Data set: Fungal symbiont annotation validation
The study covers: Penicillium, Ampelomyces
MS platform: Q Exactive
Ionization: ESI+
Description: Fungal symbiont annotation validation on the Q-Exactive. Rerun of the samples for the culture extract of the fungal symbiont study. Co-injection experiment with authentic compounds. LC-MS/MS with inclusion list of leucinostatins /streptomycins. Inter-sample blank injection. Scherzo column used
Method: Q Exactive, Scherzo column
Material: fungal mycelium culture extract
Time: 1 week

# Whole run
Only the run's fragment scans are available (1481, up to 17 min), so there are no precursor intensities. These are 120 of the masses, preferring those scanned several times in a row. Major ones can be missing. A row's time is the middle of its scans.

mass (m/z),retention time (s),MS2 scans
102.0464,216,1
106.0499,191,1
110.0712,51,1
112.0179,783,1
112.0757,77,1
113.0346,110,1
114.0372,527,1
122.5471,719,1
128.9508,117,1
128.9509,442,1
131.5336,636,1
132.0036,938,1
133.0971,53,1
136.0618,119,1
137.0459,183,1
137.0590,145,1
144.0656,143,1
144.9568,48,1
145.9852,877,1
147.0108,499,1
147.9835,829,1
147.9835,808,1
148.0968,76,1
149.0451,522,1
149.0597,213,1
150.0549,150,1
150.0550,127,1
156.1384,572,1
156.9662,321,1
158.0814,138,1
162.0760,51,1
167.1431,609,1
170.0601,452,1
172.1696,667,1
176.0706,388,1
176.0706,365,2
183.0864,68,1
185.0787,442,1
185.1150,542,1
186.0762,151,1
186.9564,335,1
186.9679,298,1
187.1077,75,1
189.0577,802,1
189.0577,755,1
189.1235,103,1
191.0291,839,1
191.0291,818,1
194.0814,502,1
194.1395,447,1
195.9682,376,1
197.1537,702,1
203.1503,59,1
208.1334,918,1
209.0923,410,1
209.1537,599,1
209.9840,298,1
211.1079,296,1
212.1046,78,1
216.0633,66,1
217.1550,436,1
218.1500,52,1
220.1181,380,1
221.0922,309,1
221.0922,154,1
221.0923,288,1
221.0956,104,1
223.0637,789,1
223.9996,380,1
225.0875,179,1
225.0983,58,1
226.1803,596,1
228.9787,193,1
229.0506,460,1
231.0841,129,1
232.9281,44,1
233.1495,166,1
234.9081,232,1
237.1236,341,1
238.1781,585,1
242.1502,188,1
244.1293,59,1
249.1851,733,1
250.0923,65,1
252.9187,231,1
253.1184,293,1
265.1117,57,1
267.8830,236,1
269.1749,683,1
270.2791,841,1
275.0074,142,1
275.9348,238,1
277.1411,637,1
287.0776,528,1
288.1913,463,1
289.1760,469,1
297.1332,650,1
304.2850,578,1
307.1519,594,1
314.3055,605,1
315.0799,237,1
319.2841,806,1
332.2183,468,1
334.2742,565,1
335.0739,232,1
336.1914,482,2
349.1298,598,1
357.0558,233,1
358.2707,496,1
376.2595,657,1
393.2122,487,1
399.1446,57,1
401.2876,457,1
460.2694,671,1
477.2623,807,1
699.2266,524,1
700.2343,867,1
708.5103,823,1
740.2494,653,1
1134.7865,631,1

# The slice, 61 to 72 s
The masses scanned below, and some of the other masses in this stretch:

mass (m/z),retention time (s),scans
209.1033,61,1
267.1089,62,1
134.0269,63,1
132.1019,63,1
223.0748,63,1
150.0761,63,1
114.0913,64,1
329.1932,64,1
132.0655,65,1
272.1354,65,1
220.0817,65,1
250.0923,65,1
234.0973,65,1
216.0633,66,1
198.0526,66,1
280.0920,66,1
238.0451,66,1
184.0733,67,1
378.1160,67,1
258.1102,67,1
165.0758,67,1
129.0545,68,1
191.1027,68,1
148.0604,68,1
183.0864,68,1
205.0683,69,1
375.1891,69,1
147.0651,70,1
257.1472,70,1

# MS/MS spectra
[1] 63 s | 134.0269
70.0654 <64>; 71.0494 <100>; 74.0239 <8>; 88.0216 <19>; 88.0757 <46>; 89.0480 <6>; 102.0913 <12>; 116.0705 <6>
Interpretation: Tentative composition C4H8NO2S+. Possibly formed in the source.
Peak formulas, by exact mass:
- 70.0654 = C4H8N+ loss of O2S
- 71.0494 = C4H7O+ loss of HNOS
- 74.0239 = C2H4NO2+ loss of C2H4S
- 88.0216 = C3H6NS+ loss of CH2O2

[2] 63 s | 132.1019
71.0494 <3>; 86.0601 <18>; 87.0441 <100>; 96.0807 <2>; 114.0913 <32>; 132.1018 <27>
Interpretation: Ion C6H14NO2+, likely [M+H]+ of C6H13NO2; structure open.
Peak formulas, by exact mass:
- 86.0601 = C4H8NO+ loss of C2H6O
- 87.0441 = C4H7O2+ loss of C2H7N
- 114.0913 = C6H12NO+ loss of H2O
- 132.1018 = precursor
Ranked candidates for C6H13NO2 [M+H]+:
- 0.50 4-(dimethylamino)butanoic acid, CN(C)CCCC(=O)O
- 0.50 not listed

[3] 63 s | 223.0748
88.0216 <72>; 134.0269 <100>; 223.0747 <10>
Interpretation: [M+H]+ of C7H14N2O4S, probably Cystathionine, NC(CCSCC(N)C(=O)O)C(=O)O.
Peak formulas, by exact mass:
- 88.0216 = C3H6NS+
- 134.0269 = C4H8NO2S+ loss of C3H7NO2
- 223.0747 = precursor
Ranked candidates for C7H14N2O4S [M+H]+:
- 0.90 Cystathionine, NC(CCSCC(N)C(=O)O)C(=O)O
- 0.10 not listed

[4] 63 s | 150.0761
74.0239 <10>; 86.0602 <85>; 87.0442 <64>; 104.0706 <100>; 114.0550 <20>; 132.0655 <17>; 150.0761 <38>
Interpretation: [M+H]+ of C5H11NO4; best candidate, uncertain: NC(CC(O)CO)C(=O)O.
Peak formulas, by exact mass:
- 74.0239 = C2H4NO2+ loss of C3H8O2
- 86.0602 = C4H8NO+ loss of CH2O2 + H2O
- 87.0442 = C4H7O2+ loss of CH5NO2
- 104.0706 = C4H10NO2+ loss of CH2O2
- 114.0550 = C5H8NO2+ loss of 2 H2O
- 132.0655 = C5H10NO3+ loss of H2O
- 150.0761 = precursor
Ranked candidates for C5H11NO4 [M+H]+:
- 0.65 NC(CC(O)CO)C(=O)O
- 0.06 2-amino-4,4-dihydroxy-3-methylbutanoic acid, CC(C(O)O)C(N)C(=O)O
- 0.29 not listed

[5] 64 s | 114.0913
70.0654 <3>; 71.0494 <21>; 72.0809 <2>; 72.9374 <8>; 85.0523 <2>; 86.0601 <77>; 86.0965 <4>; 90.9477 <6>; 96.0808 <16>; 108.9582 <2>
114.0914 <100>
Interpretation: The ion is C6H12NO+.
Peak formulas, by exact mass:
- 71.0494 = C4H7O+ loss of C2H5N
- 86.0601 = C4H8NO+ loss of C2H4
- 86.0965 = C5H12N+ loss of CO
- 96.0808 = C6H10N+ loss of H2O
- 114.0914 = precursor

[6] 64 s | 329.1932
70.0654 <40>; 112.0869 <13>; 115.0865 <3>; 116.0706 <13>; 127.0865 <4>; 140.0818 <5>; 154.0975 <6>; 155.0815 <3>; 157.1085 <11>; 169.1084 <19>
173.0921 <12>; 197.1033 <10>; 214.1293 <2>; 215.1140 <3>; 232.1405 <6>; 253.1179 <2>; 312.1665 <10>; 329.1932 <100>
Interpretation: Tentatively Arg-Gly-Pro, NC(N)=NCCCC(N)C(=O)NCC(=O)N1CCCC1C(=O)O or a related isomer (C13H24N6O4, [M+H]+).
Peak formulas, by exact mass:
- 70.0654 = C4H8N+
- 112.0869 = C5H10N3+
- 115.0865 = C5H11N2O+
- 116.0706 = C5H10NO2+
- 127.0865 = C6H11N2O+
- 140.0818 = C6H10N3O+
- 154.0975 = C7H12N3O+
- 155.0815 = C7H11N2O2+
- 157.1085 = C6H13N4O+
- 169.1084 = C7H13N4O+
- 173.0921 = C7H13N2O3+
- 197.1033 = C8H13N4O2+
- 214.1293 = C8H16N5O2+
- 215.1140 = C8H15N4O3+
- 232.1405 = C8H18N5O3+ loss of C5H7NO
- 312.1665 = C13H22N5O4+ loss of NH3
- 329.1932 = precursor

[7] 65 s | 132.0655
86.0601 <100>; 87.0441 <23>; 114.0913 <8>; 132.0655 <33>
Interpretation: Appears at about the same time as scan 4, and the two masses fit one molecule, C5H11NO4, as [M+H]+ there and [M+H-H2O]+ here. That would make the ion C5H10NO3+.
Peak formulas, by exact mass:
- 86.0601 = C4H8NO+ loss of CH2O2
- 87.0441 = C4H7O2+ loss of CH3NO
- 132.0655 = precursor

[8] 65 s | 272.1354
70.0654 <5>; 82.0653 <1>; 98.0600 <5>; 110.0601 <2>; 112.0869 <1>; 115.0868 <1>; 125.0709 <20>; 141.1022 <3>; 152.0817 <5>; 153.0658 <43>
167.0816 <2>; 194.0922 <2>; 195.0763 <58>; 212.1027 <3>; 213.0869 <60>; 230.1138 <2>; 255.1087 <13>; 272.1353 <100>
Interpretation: Ion C10H18N5O4+, likely [M+H]+ of C10H17N5O4; structure open.
Peak formulas, by exact mass:
- 70.0654 = C4H8N+
- 98.0600 = C5H8NO+
- 125.0709 = C6H9N2O+
- 141.1022 = C7H13N2O+
- 152.0817 = C7H10N3O+
- 153.0658 = C7H9N2O2+
- 195.0763 = C9H11N2O3+ loss of CH7N3O
- 212.1027 = C9H14N3O3+ loss of CH4N2O
- 213.0869 = C9H13N2O4+ loss of CH5N3
- 255.1087 = C10H15N4O4+ loss of NH3
- 272.1353 = precursor
Ranked candidates for C10H17N5O4 [M+H]+:
- 0.39 cyclo(L-arginyl-aspartyl), N=C(N)NCCCC1NC(=O)C(CC(=O)O)NC1=O
- 0.61 not listed

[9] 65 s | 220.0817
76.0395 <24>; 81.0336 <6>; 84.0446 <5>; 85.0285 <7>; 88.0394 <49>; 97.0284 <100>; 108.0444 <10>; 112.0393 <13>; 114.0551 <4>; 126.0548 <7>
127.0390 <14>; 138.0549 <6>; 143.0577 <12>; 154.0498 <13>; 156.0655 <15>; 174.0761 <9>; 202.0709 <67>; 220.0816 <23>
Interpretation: The ion is C8H14NO6+.
Peak formulas, by exact mass:
- 76.0395 = C2H6NO2+
- 81.0336 = C5H5O+
- 84.0446 = C4H6NO+
- 85.0285 = C4H5O2+
- 88.0394 = C3H6NO2+
- 97.0284 = C5H5O2+
- 108.0444 = C6H6NO+
- 112.0393 = C5H6NO2+
- 114.0551 = C5H8NO2+
- 126.0548 = C6H8NO2+ loss of C2H6O4
- 127.0390 = C6H7O3+ loss of C2H7NO3
- 138.0549 = C7H8NO2+
- 154.0498 = C7H8NO3+
- 156.0655 = C7H10NO3+ loss of CH2O2 + H2O
- 174.0761 = C7H12NO4+ loss of CH2O2
- 202.0709 = C8H12NO5+ loss of H2O
- 220.0816 = precursor

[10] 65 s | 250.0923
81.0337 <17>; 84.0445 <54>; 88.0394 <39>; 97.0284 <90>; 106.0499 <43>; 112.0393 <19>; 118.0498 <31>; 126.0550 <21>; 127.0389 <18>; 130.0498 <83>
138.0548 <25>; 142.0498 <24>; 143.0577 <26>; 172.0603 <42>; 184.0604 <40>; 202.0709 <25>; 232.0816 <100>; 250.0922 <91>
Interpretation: The ion is C9H16NO7+.
Peak formulas, by exact mass:
- 81.0337 = C5H5O+
- 84.0445 = C4H6NO+
- 88.0394 = C3H6NO2+
- 97.0284 = C5H5O2+
- 106.0499 = C3H8NO3+
- 112.0393 = C5H6NO2+
- 118.0498 = C4H8NO3+
- 126.0550 = C6H8NO2+
- 127.0389 = C6H7O3+
- 130.0498 = C5H8NO3+
- 138.0548 = C7H8NO2+
- 142.0498 = C6H8NO3+
- 172.0603 = C7H10NO4+ loss of C2H6O3
- 184.0604 = C8H10NO4+
- 202.0709 = C8H12NO5+ loss of CH4O2
- 232.0816 = C9H14NO6+ loss of H2O
- 250.0922 = precursor
Ranked candidates for C9H17NO8 [M+H-H2O]+:
- 0.06 N-(1-Deoxy-1-fructosyl)serine, O=C(O)C(CO)NCC1(O)OC(CO)C(O)C1O
- 0.05 O=C(O)C(CO)NCC(=O)C(O)C(O)C(O)CO
- 0.05 O=C(O)C(CO)NCC1(O)OCC(O)C(O)C1O
- 0.03 O=CC(NC(CO)C(=O)O)C(O)C(O)C(O)CO (in silico)
- 0.81 not listed

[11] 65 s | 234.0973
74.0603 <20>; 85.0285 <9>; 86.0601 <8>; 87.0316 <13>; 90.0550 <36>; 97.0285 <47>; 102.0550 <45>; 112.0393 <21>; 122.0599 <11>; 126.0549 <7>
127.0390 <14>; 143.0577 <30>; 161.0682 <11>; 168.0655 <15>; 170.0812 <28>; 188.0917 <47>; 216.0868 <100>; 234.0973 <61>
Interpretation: The ion is C9H16NO6+.
Peak formulas, by exact mass:
- 74.0603 = C3H8NO+
- 85.0285 = C4H5O2+
- 86.0601 = C4H8NO+
- 90.0550 = C3H8NO2+
- 97.0285 = C5H5O2+
- 102.0550 = C4H8NO2+
- 112.0393 = C5H6NO2+
- 122.0599 = C7H8NO+
- 126.0549 = C6H8NO2+
- 127.0390 = C6H7O3+
- 168.0655 = C8H10NO3+
- 170.0812 = C8H12NO3+ loss of CH2O2 + H2O
- 188.0917 = C8H14NO4+ loss of CH2O2
- 216.0868 = C9H14NO5+ loss of H2O
- 234.0973 = precursor

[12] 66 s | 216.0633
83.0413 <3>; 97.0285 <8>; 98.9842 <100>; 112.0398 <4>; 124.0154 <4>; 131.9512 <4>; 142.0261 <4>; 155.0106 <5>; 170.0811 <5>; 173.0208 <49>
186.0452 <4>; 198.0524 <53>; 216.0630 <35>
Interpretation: [M+H]+ of C5H14NO6P: glycerol-3-phosphoethanolamine, NCCOP(=O)(O)OCC(O)CO. Class: Glycerophospholipids.
Peak formulas, by exact mass:
- 97.0285 = C5H5O2+
- 98.9842 = H4O4P+
- 112.0398 = C5H6NO2+
- 142.0261 = C2H9NO4P+ loss of C3H6O2
- 155.0106 = C3H8O5P+ loss of C2H7NO
- 173.0208 = C3H10O6P+ loss of C2H5N
- 198.0524 = C5H13NO5P+ loss of H2O
- 216.0630 = precursor
Ranked candidates for C5H14NO6P [M+H]+:
- 0.91 glycerol-3-phosphoethanolamine, NCCOP(=O)(O)OCC(O)CO
- 0.09 not listed

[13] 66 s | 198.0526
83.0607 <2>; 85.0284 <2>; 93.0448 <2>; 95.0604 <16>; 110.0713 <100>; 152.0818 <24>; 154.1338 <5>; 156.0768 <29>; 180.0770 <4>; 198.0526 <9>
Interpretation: The ion is C5H13NO5P+. This ion alone may not settle the call. Some main peaks are unassigned, so the spectrum may be mixed.

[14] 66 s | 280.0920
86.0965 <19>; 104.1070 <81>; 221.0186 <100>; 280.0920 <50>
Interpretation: [M+Na]+ of C8H20NO6P: Glycero-3-phosphocholine, C[N+](C)(C)CCOP(=O)([O-])OCC(O)CO.
Peak formulas, by exact mass:
- 86.0965 = C5H12N+
- 104.1070 = C5H14NO+ choline
- 221.0186 = C5H11NaO6P+ (*CCOP(=O)([O-])OCC(O)CO)
- 280.0920 = precursor
Ranked candidates for C8H20NO6P [M+Na]+:
- 0.98 Glycero-3-phosphocholine, C[N+](C)(C)CCOP(=O)([O-])OCC(O)CO
- 0.02 not listed

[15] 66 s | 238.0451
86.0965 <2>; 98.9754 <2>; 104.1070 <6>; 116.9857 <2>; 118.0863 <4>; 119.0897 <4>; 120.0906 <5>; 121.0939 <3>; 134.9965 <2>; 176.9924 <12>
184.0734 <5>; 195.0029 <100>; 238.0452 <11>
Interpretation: Comes out with scan 12, and the two masses fit one molecule, C5H14NO6P, as [M+H]+ there and [M+Na]+ here. [M+Na]+ of C5H14NO6P; best candidate, uncertain: glycerol-3-phosphoethanolamine, NCCOP(=O)(O)OCC(O)CO.
Peak formulas, by exact mass:
- 118.0863 = C5H12NO2+
- 176.9924 = C3H7NaO5P+ loss of C2H7NO
- 195.0029 = C3H9NaO6P+ loss of C2H5N
- 238.0452 = precursor
Ranked candidates for C5H14NO6P [M+Na]+:
- 0.59 glycerol-3-phosphoethanolamine, NCCOP(=O)(O)OCC(O)CO
- 0.41 not listed

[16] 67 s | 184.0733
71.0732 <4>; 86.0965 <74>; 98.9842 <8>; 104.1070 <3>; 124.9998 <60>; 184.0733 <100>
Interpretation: [M]+ of Phosphocholine (C5H15NO4P); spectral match. C[N+](C)(C)CCOP(=O)(O)O.
Peak formulas, by exact mass:
- 86.0965 = C5H12N+ loss of H3PO4
- 98.9842 = H4O4P+ loss of C5H11N
- 104.1070 = C5H14NO+ choline
- 124.9998 = C2H6O4P+ loss of C3H9N
- 184.0733 = precursor

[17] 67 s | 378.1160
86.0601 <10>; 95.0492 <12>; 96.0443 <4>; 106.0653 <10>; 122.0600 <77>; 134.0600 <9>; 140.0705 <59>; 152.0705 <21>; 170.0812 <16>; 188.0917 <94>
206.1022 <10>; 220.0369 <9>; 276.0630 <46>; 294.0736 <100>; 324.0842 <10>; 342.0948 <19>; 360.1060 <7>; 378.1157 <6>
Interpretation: Tentative composition C11H25NO11P+.
Peak formulas, by exact mass:
- 86.0601 = C4H8NO+
- 95.0492 = C6H7O+
- 96.0443 = C5H6NO+
- 106.0653 = C7H8N+
- 122.0600 = C7H8NO+
- 134.0600 = C8H8NO+
- 140.0705 = C7H10NO2+
- 152.0705 = C8H10NO2+
- 170.0812 = C8H12NO3+
- 188.0917 = C8H14NO4+
- 206.1022 = C8H16NO5+
- 276.0630 = C10H15NO6P+
- 294.0736 = C10H17NO7P+
- 324.0842 = C11H19NO8P+ loss of 3 H2O
- 342.0948 = C11H21NO9P+ loss of 2 H2O
- 360.1060 = C11H23NO10P+ loss of H2O
- 378.1157 = precursor
Ranked candidates for C11H24NO11P [M+H]+:
- 0.15 O=P(O)(OCCNC1C(O)OC(CO)C(O)C1O)OCC(O)CO (in silico)
- 0.85 not listed

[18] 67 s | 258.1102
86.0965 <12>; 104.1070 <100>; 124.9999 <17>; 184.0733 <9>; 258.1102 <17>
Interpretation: Comes out with scan 14, and the two masses fit one molecule, C8H20NO6P, as [M+Na]+ there and [M+H]+ here. Without that clue: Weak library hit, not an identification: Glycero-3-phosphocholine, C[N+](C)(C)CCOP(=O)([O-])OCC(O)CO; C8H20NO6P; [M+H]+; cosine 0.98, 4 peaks. Ranked ion formulas (unconfirmed): C8H21NO6P+, score 0.70; C10H21KNO4+, score 0.17; C13H17NNaO3+, score 0.09. If C8H21NO6P+: fragment formulas: 184.0733 C5H15NO4P+, 124.9999 C2H6O4P+, 104.1070 C5H14NO+, 86.0965 C5H12N+.

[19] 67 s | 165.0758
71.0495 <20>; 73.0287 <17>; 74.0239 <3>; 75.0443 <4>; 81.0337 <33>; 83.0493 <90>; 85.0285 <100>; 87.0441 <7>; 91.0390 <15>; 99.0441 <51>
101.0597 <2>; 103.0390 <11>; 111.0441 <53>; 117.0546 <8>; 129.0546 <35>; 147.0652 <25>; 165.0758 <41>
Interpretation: The ion is C6H13O5+.
Peak formulas, by exact mass:
- 71.0495 = C4H7O+ loss of C2H6O4
- 73.0287 = C3H5O2+ loss of C3H8O3
- 81.0337 = C5H5O+
- 83.0493 = C5H7O+
- 85.0285 = C4H5O2+
- 87.0441 = C4H7O2+ loss of C2H6O3
- 91.0390 = C3H7O3+ loss of C3H6O2
- 99.0441 = C5H7O2+
- 103.0390 = C4H7O3+ loss of C2H6O2
- 111.0441 = C6H7O2+ loss of 3 H2O
- 117.0546 = C5H9O3+ loss of CH4O2
- 129.0546 = C6H9O3+ loss of 2 H2O
- 147.0652 = C6H11O4+ loss of H2O
- 165.0758 = precursor

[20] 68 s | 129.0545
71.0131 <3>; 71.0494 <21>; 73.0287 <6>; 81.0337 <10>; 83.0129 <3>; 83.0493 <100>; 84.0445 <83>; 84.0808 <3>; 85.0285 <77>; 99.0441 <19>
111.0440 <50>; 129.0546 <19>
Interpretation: The ion is C6H9O3+.
Peak formulas, by exact mass:
- 71.0494 = C4H7O+ loss of C2H2O2
- 73.0287 = C3H5O2+ loss of C3H4O
- 81.0337 = C5H5O+ loss of CH4O2
- 83.0493 = C5H7O+ loss of CH2O2
- 85.0285 = C4H5O2+ loss of C2H4O
- 99.0441 = C5H7O2+ loss of CH2O
- 111.0440 = C6H7O2+ loss of H2O
- 129.0546 = precursor

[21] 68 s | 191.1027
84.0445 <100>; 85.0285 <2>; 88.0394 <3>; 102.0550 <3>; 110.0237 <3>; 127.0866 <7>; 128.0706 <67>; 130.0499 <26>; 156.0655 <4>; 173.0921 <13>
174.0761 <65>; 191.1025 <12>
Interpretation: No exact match. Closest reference: Glutamylglycine, NC(CCC(=O)NCC(=O)O)C(=O)O ([M+H]+ 205.0819), shifted by -13.9793 (+H2 -O). Likely C7H14N2O4, observed as [M+H]+. The link is tentative.
Peak formulas, by exact mass:
- 84.0445 = C4H6NO+
- 85.0285 = C4H5O2+
- 102.0550 = C4H8NO2+ loss of C3H7NO2
- 128.0706 = C6H10NO2+ loss of CH5NO2
- 130.0499 = C5H8NO3+ loss of C2H7NO
- 174.0761 = C7H12NO4+ loss of NH3
- 191.1025 = precursor

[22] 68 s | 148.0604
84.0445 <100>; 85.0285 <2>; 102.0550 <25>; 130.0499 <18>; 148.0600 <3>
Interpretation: [M+H]+ of C5H9NO4: glutamic acid, NC(CCC(=O)O)C(=O)O.
Peak formulas, by exact mass:
- 84.0445 = C4H6NO+ loss of CH2O2 + H2O
- 102.0550 = C4H8NO2+ loss of CH2O2
- 130.0499 = C5H8NO3+ loss of H2O
- 148.0600 = precursor
Ranked candidates for C5H9NO4 [M+H]+:
- 0.94 glutamic acid, NC(CCC(=O)O)C(=O)O
- 0.06 not listed

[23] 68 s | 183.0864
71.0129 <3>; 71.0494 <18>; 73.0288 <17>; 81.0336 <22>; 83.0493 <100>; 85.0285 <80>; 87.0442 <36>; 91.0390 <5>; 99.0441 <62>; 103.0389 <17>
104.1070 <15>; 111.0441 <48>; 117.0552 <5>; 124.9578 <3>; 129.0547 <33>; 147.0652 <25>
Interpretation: Likely Mannitol, OCC(O)C(O)C(O)C(O)CO or a close isomer (C6H14O6, [M+H]+).
Peak formulas, by exact mass:
- 71.0494 = C4H7O+
- 73.0288 = C3H5O2+
- 81.0336 = C5H5O+
- 83.0493 = C5H7O+
- 85.0285 = C4H5O2+
- 87.0442 = C4H7O2+
- 91.0390 = C3H7O3+ loss of C3H8O3
- 99.0441 = C5H7O2+
- 103.0389 = C4H7O3+
- 111.0441 = C6H7O2+
- 117.0552 = C5H9O3+
- 129.0547 = C6H9O3+ loss of 3 H2O
- 147.0652 = C6H11O4+ loss of 2 H2O

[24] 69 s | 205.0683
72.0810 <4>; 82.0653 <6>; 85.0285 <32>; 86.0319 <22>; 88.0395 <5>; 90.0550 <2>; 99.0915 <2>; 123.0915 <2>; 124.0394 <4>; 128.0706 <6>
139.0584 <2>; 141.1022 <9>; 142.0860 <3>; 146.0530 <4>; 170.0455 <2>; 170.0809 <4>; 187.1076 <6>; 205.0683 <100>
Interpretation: The ion is C6H14NaO6+. This ion alone may not settle the call.

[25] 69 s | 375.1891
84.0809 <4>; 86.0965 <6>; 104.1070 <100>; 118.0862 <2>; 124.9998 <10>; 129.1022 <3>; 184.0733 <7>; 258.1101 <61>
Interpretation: Ranked ion formulas (unconfirmed): C18H28N2NaO5+, score 0.11. Small ions: 104.1070 C5H14NO+, 86.0965 C5H12N+. Often a marker: 104.1070 (choline); isomers are possible.

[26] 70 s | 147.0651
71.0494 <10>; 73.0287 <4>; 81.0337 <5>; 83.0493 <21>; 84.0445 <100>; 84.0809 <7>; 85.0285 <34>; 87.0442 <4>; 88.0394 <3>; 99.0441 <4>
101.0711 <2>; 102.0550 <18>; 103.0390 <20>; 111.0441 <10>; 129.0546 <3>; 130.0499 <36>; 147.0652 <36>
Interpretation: Comes out with scan 23, and the two masses fit one molecule, C6H14O6, as [M+H]+ there and [M+H-2H2O]+ here. So this ion is probably C6H11O4+.

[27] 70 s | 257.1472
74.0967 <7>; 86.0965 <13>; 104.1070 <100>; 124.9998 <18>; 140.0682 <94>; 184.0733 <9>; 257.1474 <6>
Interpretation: The ion is C10H22N2NaO4+. Class: Carboxylic acids and derivatives.
Peak formulas, by exact mass:
- 74.0967 = C4H12N+
- 86.0965 = C5H12N+
- 104.1070 = C5H14NO+
- 140.0682 = C5H11NNaO2+
- 257.1474 = precursor

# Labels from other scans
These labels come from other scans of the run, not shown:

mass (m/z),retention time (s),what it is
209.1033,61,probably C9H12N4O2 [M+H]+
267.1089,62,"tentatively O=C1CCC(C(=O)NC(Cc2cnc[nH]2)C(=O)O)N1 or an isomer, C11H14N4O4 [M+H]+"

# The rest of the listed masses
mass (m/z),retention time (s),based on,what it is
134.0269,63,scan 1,tentatively C4H8NO2S+
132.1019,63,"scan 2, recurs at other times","probably C6H13NO2 [M+H]+ (perhaps background, or a peak's tail)"
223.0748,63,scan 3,"likely Cystathionine, C7H14N2O4S [M+H]+"
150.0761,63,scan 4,"tentatively NC(CC(O)CO)C(=O)O, C5H11NO4 [M+H]+"
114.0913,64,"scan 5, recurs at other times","C6H12NO+ (perhaps background, or a peak's tail)"
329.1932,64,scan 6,"tentatively Arg-Gly-Pro or an isomer, C13H24N6O4 [M+H]+"
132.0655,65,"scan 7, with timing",probably [M+H-H2O]+ of the molecule that gives 150.0761 (tentatively NC(CC(O)CO)C(=O)O)
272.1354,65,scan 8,probably C10H17N5O4 [M+H]+
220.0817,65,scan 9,C8H14NO6+
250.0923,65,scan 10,C9H16NO7+
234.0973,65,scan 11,C9H16NO6+
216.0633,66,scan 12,"glycerol-3-phosphoethanolamine, C5H14NO6P [M+H]+"
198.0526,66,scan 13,probably C5H13NO5P+ (the spectrum may be mixed)
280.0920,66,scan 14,"Glycero-3-phosphocholine, C8H20NO6P [M+Na]+"
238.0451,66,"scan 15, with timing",probably [M+Na]+ of the molecule that gives 216.0633 (glycerol-3-phosphoethanolamine)
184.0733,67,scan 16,"putatively Phosphocholine, C5H15NO4P [M]+"
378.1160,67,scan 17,tentatively C11H25NO11P+
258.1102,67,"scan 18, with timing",probably [M+H]+ of the molecule that gives 280.0920 (Glycero-3-phosphocholine)
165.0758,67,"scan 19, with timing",probably [M+H-H2O]+ of the molecule that gives 183.0864 (likely Mannitol or an isomer)
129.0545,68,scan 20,C6H9O3+
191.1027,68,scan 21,probably C7H14N2O4 [M+H]+
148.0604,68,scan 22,"glutamic acid, C5H9NO4 [M+H]+"
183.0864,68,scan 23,"likely Mannitol or an isomer, C6H14O6 [M+H]+"
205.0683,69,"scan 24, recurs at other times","probably C6H14NaO6+ (perhaps background, or a peak's tail)"
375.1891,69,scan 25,unknown
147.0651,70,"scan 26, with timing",probably [M+H-2H2O]+ of the molecule that gives 183.0864 (likely Mannitol or an isomer)
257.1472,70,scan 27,C10H22N2NaO4+

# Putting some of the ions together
- At 63 s, 2 masses probably come from one molecule, tentatively NC(CC(O)CO)C(=O)O (C5H11NO4): 150.0761 [M+H]+ and 132.0655 [M+H-H2O]+.
- At 66 s, 2 masses probably come from one molecule, glycerol-3-phosphoethanolamine (C5H14NO6P): 216.0633 [M+H]+ and 238.0451 [M+Na]+.
- At 66 s, 2 masses probably come from one molecule, Glycero-3-phosphocholine (C8H20NO6P): 280.0920 [M+Na]+ and 258.1102 [M+H]+.
- At 68 s, 3 masses probably come from one molecule, likely Mannitol or an isomer (C6H14O6): 183.0864 [M+H]+, 165.0758 [M+H-H2O]+ and 147.0651 [M+H-2H2O]+.